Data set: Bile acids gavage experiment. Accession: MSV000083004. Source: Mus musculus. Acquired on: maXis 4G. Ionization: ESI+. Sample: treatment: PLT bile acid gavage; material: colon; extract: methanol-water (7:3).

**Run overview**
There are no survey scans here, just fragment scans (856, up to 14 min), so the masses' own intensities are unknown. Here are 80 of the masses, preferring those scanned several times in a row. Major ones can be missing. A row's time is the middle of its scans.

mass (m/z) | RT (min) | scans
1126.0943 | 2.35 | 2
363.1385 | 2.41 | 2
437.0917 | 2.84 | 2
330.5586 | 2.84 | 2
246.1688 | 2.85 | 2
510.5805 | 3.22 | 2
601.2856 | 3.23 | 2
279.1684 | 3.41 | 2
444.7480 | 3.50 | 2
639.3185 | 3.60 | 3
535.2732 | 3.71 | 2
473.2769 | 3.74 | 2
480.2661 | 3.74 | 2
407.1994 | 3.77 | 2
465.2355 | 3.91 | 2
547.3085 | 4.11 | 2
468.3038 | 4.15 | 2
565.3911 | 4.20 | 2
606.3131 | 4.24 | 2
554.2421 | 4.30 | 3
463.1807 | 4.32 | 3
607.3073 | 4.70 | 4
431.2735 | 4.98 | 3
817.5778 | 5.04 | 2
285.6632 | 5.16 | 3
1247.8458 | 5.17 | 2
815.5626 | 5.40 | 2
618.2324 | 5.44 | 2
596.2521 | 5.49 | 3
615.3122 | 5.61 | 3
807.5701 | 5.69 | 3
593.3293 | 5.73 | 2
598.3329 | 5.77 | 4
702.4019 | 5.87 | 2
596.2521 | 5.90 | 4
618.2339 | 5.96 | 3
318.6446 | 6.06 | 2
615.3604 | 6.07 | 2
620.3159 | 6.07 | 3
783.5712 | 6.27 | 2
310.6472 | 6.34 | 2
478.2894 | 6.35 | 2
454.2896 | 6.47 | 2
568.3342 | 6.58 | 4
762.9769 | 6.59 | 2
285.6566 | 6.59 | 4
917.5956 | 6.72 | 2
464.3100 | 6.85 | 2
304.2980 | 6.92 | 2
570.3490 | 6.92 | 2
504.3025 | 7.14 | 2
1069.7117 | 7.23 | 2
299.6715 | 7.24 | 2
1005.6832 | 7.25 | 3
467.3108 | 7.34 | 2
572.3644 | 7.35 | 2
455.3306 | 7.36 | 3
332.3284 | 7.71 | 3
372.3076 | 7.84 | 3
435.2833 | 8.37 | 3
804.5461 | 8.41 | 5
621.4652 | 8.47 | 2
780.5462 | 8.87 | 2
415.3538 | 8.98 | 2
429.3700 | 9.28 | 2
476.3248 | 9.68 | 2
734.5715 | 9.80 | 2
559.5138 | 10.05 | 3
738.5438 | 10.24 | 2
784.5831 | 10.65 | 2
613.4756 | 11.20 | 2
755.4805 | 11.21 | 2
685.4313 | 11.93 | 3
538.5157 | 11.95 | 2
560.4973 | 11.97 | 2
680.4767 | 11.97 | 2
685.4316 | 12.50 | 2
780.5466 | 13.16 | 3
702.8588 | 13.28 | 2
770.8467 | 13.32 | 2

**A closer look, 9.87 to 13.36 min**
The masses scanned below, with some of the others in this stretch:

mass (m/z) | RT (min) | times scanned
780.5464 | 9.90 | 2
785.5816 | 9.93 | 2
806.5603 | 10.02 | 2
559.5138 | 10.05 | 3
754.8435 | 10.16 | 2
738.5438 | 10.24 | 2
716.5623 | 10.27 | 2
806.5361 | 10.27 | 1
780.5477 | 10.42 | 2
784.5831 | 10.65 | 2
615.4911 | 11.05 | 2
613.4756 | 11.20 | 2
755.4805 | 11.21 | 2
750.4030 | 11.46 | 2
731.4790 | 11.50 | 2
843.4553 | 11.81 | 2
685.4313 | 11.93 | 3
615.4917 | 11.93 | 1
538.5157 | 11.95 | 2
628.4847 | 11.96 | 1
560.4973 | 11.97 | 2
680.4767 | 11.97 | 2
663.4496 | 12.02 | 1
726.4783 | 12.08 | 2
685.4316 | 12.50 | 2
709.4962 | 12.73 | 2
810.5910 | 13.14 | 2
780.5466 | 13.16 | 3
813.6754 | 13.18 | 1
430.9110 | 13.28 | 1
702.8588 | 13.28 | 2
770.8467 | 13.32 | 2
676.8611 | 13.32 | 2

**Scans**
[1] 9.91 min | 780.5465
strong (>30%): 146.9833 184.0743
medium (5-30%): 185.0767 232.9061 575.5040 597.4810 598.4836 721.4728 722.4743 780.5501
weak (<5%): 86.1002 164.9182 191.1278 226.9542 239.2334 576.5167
Best ion formula, uncertain: C42H80NNaO8P+. Likely class: Glycerophospholipids.
Peak formulas, by exact mass: 780.5501 precursor; 575.5040 C37H67O4+

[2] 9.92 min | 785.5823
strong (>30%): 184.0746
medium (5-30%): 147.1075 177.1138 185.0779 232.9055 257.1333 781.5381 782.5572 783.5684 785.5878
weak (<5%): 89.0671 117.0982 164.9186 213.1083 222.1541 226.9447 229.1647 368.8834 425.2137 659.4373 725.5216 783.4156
Best ion formula, uncertain: C44H83NO8P+. What was isolated is the M+1 isotope of that ion.

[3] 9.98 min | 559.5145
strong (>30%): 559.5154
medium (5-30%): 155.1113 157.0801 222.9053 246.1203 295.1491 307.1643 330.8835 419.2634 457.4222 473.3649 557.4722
Composition C34H68N2NaO2+; not identified further. Another ion of the same compound would help confirm this.

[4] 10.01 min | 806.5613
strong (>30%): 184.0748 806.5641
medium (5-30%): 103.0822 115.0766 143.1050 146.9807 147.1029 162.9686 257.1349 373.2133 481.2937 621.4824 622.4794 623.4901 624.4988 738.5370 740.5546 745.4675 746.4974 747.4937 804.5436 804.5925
Composition C46H81NO8P+; not identified further. A better scan would help confirm this.

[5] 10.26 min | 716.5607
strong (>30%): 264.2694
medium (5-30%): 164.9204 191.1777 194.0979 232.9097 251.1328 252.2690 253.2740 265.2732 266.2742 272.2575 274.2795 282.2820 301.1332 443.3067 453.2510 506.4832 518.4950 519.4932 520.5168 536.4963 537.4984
Best ion formula, uncertain: C40H78NO9+.
Peak formulas, by exact mass: 536.4963 C38H64O+•; 519.4932 C38H63+; 518.4950 C34H64NO2+; 264.2694 C18H34N+; 252.2690 C17H34N+

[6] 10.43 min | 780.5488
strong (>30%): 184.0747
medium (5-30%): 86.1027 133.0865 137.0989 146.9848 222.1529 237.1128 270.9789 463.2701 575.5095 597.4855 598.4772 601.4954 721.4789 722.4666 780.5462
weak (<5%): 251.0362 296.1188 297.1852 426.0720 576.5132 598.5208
Composition C44H79NO8P+; not identified further.

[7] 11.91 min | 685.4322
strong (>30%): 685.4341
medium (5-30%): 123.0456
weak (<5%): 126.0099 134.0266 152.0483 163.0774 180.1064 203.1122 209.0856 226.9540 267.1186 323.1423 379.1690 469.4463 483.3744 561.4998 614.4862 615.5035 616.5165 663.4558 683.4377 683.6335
Best ion formula, uncertain: C42H63NaO4P+. Another ion of the same compound would help confirm this.

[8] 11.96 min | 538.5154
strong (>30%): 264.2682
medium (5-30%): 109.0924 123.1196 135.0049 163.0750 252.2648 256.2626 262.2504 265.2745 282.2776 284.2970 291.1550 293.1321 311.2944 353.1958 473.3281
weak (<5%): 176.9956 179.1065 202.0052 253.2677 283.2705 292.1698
A weak lead: Cer 34:1;O2, C34H67NO3, [M+H]+. A better scan would help confirm this.
Peak formulas, by exact mass: 311.2944 C20H39O2+; 264.2682 C18H34N+; 179.1065 C11H15O2+

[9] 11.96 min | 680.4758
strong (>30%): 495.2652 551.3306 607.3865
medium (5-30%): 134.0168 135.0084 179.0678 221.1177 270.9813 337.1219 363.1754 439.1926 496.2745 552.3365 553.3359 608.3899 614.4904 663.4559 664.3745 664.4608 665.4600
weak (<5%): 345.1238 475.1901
[M+NH4]+ of C42H63O4P, probably Tris(2,4-di-tert-butylphenyl)phosphate, CC(C)(C)c1ccc(OP(=O)(Oc2ccc(C(C)(C)C)cc2C(C)(C)C)Oc2ccc(C(C)(C)C)cc2C(C)(C)C)c(C(C)(C)C)c1. Likely class: Organic phosphoric acids and derivatives.
Peak formulas, by exact mass: 664.4608 C42H65O4P+•; 663.4559 C42H64O4P+ (NH3 lost); 551.3306 C34H48O4P+; 496.2745 C30H41O4P+•; 495.2652 C30H40O4P+; 363.1754 C27H23O+
Structure candidates for C42H63O4P [M+NH4]+, most likely first: 0.77 Tris(2,4-di-tert-butylphenyl)phosphate, CC(C)(C)c1ccc(OP(=O)(Oc2ccc(C(C)(C)C)cc2C(C)(C)C)Oc2ccc(C(C)(C)C)cc2C(C)(C)C)c(C(C)(C)C)c1; 0.23 other

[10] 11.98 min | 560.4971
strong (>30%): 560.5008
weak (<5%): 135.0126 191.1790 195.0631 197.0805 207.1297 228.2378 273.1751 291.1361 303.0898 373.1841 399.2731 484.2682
Elutes with scan 8, and together they fit one molecule, C34H67NO3, as [M+H]+ there and [M+Na]+ here. The ion is then C34H67NNaO3+.

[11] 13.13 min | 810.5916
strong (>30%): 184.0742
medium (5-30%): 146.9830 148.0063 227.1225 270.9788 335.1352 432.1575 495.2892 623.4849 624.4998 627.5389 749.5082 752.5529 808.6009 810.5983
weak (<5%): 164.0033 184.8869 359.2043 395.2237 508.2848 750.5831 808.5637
C46H85NO8P+; most likely C46H84NO8P as [M+H]+. No structure assigned. Likely class: Glycerophospholipids. A better scan would help confirm this.
Peak formulas, by exact mass: 810.5983 precursor; 495.2892 C27H44O6P+; 184.0742 C5H15NO4P+

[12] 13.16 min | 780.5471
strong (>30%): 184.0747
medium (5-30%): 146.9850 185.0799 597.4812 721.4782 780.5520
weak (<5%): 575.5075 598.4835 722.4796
Composition C44H79NO8P+; not identified further. A better scan would help confirm this.

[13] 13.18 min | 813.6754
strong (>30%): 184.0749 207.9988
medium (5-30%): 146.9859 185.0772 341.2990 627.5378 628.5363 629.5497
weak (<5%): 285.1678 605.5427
Best ion formula, uncertain: C47H94N2O6P+. A better scan would help confirm this.

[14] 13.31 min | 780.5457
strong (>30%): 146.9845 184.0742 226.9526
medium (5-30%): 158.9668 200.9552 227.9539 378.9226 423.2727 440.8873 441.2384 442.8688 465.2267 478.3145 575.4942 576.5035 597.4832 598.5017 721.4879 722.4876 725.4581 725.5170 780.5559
Best ion formula, uncertain: C42H80NNaO8P+. Likely class: Glycerophospholipids.
Peak formulas, by exact mass: 780.5559 precursor; 722.4876 C39H72NaO8P+•; 441.2384 C21H39NaO6P+; 146.9845 C4H4O4P+

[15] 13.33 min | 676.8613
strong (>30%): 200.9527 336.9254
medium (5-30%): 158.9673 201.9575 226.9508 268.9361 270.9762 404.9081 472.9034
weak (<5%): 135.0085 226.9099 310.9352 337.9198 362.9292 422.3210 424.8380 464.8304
Likely inorganic or metal-containing ion.

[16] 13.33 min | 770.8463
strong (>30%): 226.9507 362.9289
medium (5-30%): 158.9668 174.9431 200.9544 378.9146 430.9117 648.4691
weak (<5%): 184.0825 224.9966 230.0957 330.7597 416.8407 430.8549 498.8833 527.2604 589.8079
Likely salt cluster ion. A better scan would help confirm this.

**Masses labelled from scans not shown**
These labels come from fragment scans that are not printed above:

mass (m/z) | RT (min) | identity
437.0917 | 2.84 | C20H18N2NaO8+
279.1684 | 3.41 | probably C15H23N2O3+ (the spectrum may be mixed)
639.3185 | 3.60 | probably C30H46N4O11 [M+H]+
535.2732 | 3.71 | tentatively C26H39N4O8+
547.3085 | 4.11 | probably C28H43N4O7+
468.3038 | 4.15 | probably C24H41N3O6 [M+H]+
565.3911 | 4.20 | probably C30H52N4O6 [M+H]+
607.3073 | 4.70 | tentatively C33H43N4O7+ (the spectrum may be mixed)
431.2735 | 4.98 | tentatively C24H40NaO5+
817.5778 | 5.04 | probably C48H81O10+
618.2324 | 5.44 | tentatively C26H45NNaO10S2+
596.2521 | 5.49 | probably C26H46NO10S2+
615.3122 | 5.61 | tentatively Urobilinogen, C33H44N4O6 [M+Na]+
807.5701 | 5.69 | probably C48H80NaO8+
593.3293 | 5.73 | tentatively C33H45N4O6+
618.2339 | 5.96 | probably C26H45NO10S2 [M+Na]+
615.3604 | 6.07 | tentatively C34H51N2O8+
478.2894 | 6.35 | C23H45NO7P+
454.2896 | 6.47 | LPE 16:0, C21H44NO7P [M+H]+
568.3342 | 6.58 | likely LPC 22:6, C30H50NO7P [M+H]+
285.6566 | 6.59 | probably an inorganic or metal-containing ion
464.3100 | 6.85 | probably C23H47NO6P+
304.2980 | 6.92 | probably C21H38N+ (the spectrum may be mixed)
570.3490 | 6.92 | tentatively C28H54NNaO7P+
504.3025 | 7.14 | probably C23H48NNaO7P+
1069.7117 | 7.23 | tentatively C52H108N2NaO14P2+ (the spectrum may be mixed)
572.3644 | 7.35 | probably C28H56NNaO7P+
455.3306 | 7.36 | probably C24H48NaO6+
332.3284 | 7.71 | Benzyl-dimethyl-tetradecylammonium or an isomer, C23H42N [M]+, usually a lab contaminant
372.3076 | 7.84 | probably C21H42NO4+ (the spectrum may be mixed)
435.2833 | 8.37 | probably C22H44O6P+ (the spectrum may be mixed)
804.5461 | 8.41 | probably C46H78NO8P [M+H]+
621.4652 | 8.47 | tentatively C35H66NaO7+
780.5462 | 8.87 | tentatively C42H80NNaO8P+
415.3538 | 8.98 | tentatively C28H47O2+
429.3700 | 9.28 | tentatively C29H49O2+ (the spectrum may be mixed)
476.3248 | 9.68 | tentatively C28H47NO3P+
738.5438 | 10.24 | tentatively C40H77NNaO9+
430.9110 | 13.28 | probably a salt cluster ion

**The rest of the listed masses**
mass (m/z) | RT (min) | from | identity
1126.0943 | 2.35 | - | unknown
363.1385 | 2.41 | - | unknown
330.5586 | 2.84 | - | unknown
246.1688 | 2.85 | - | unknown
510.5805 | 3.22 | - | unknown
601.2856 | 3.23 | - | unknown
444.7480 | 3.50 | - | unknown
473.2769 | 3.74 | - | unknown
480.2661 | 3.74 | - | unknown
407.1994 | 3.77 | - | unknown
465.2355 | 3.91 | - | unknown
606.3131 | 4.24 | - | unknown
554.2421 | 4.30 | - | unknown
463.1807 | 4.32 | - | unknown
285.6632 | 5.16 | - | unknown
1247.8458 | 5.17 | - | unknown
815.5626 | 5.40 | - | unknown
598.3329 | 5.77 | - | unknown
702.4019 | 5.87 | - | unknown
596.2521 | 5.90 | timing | probably [M+H]+ of the molecule that gives 618.2339 (C26H45NO10S2)
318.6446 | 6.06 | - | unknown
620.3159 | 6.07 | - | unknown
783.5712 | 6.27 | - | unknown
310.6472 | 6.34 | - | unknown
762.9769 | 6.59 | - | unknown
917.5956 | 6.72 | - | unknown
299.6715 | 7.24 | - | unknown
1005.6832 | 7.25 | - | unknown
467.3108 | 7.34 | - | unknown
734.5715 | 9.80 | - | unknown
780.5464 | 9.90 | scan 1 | tentatively C42H80NNaO8P+
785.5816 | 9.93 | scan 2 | perhaps an isotope peak of C44H83NO8P+
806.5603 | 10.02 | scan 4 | probably C46H81NO8P+
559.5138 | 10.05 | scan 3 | probably C34H68N2NaO2+
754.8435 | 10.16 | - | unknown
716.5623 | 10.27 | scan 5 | tentatively C40H78NO9+
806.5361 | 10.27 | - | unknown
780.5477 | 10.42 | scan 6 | probably C44H79NO8P+
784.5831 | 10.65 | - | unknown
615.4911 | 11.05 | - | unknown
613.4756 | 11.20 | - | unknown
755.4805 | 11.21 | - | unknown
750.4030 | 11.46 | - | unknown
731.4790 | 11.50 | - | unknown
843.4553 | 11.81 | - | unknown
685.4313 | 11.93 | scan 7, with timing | probably [M+Na]+ of the molecule that gives 680.4767 (likely Tris(2,4-di-tert-butylphenyl)phosphate), usually a lab contaminant
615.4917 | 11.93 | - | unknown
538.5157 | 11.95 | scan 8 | tentatively Cer 34:1;O2, C34H67NO3 [M+H]+
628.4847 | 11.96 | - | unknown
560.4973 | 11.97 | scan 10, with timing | probably [M+Na]+ of the molecule that gives 538.5157 (tentatively Cer 34:1;O2)
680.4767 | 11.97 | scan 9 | likely Tris(2,4-di-tert-butylphenyl)phosphate, C42H63O4P [M+NH4]+, usually a lab contaminant
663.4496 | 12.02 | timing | probably [M+H]+ of the molecule that gives 680.4767 (likely Tris(2,4-di-tert-butylphenyl)phosphate), usually a lab contaminant
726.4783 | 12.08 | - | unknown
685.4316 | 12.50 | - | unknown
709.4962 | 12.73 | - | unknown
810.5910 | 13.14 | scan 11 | probably C46H84NO8P [M+H]+
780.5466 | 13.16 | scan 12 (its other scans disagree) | probably C44H79NO8P+
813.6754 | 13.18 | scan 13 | tentatively C47H94N2O6P+
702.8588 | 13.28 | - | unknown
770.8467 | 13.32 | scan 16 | probably a salt cluster ion
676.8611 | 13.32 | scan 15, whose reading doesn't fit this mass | unknown

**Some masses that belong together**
- At 5.96 min, 2 masses probably come from one molecule, C26H45NO10S2: 618.2339 [M+Na]+ and 596.2521 [M+H]+.
- At 11.95 min, 2 masses probably come from one molecule, tentatively Cer 34:1;O2 (C34H67NO3): 538.5157 [M+H]+ and 560.4973 [M+Na]+.
- At 11.97 min, 3 masses probably come from one molecule, likely Tris(2,4-di-tert-butylphenyl)phosphate (C42H63O4P), usually a lab contaminant: 680.4767 [M+NH4]+, 663.4496 [M+H]+ and 685.4313 [M+Na]+.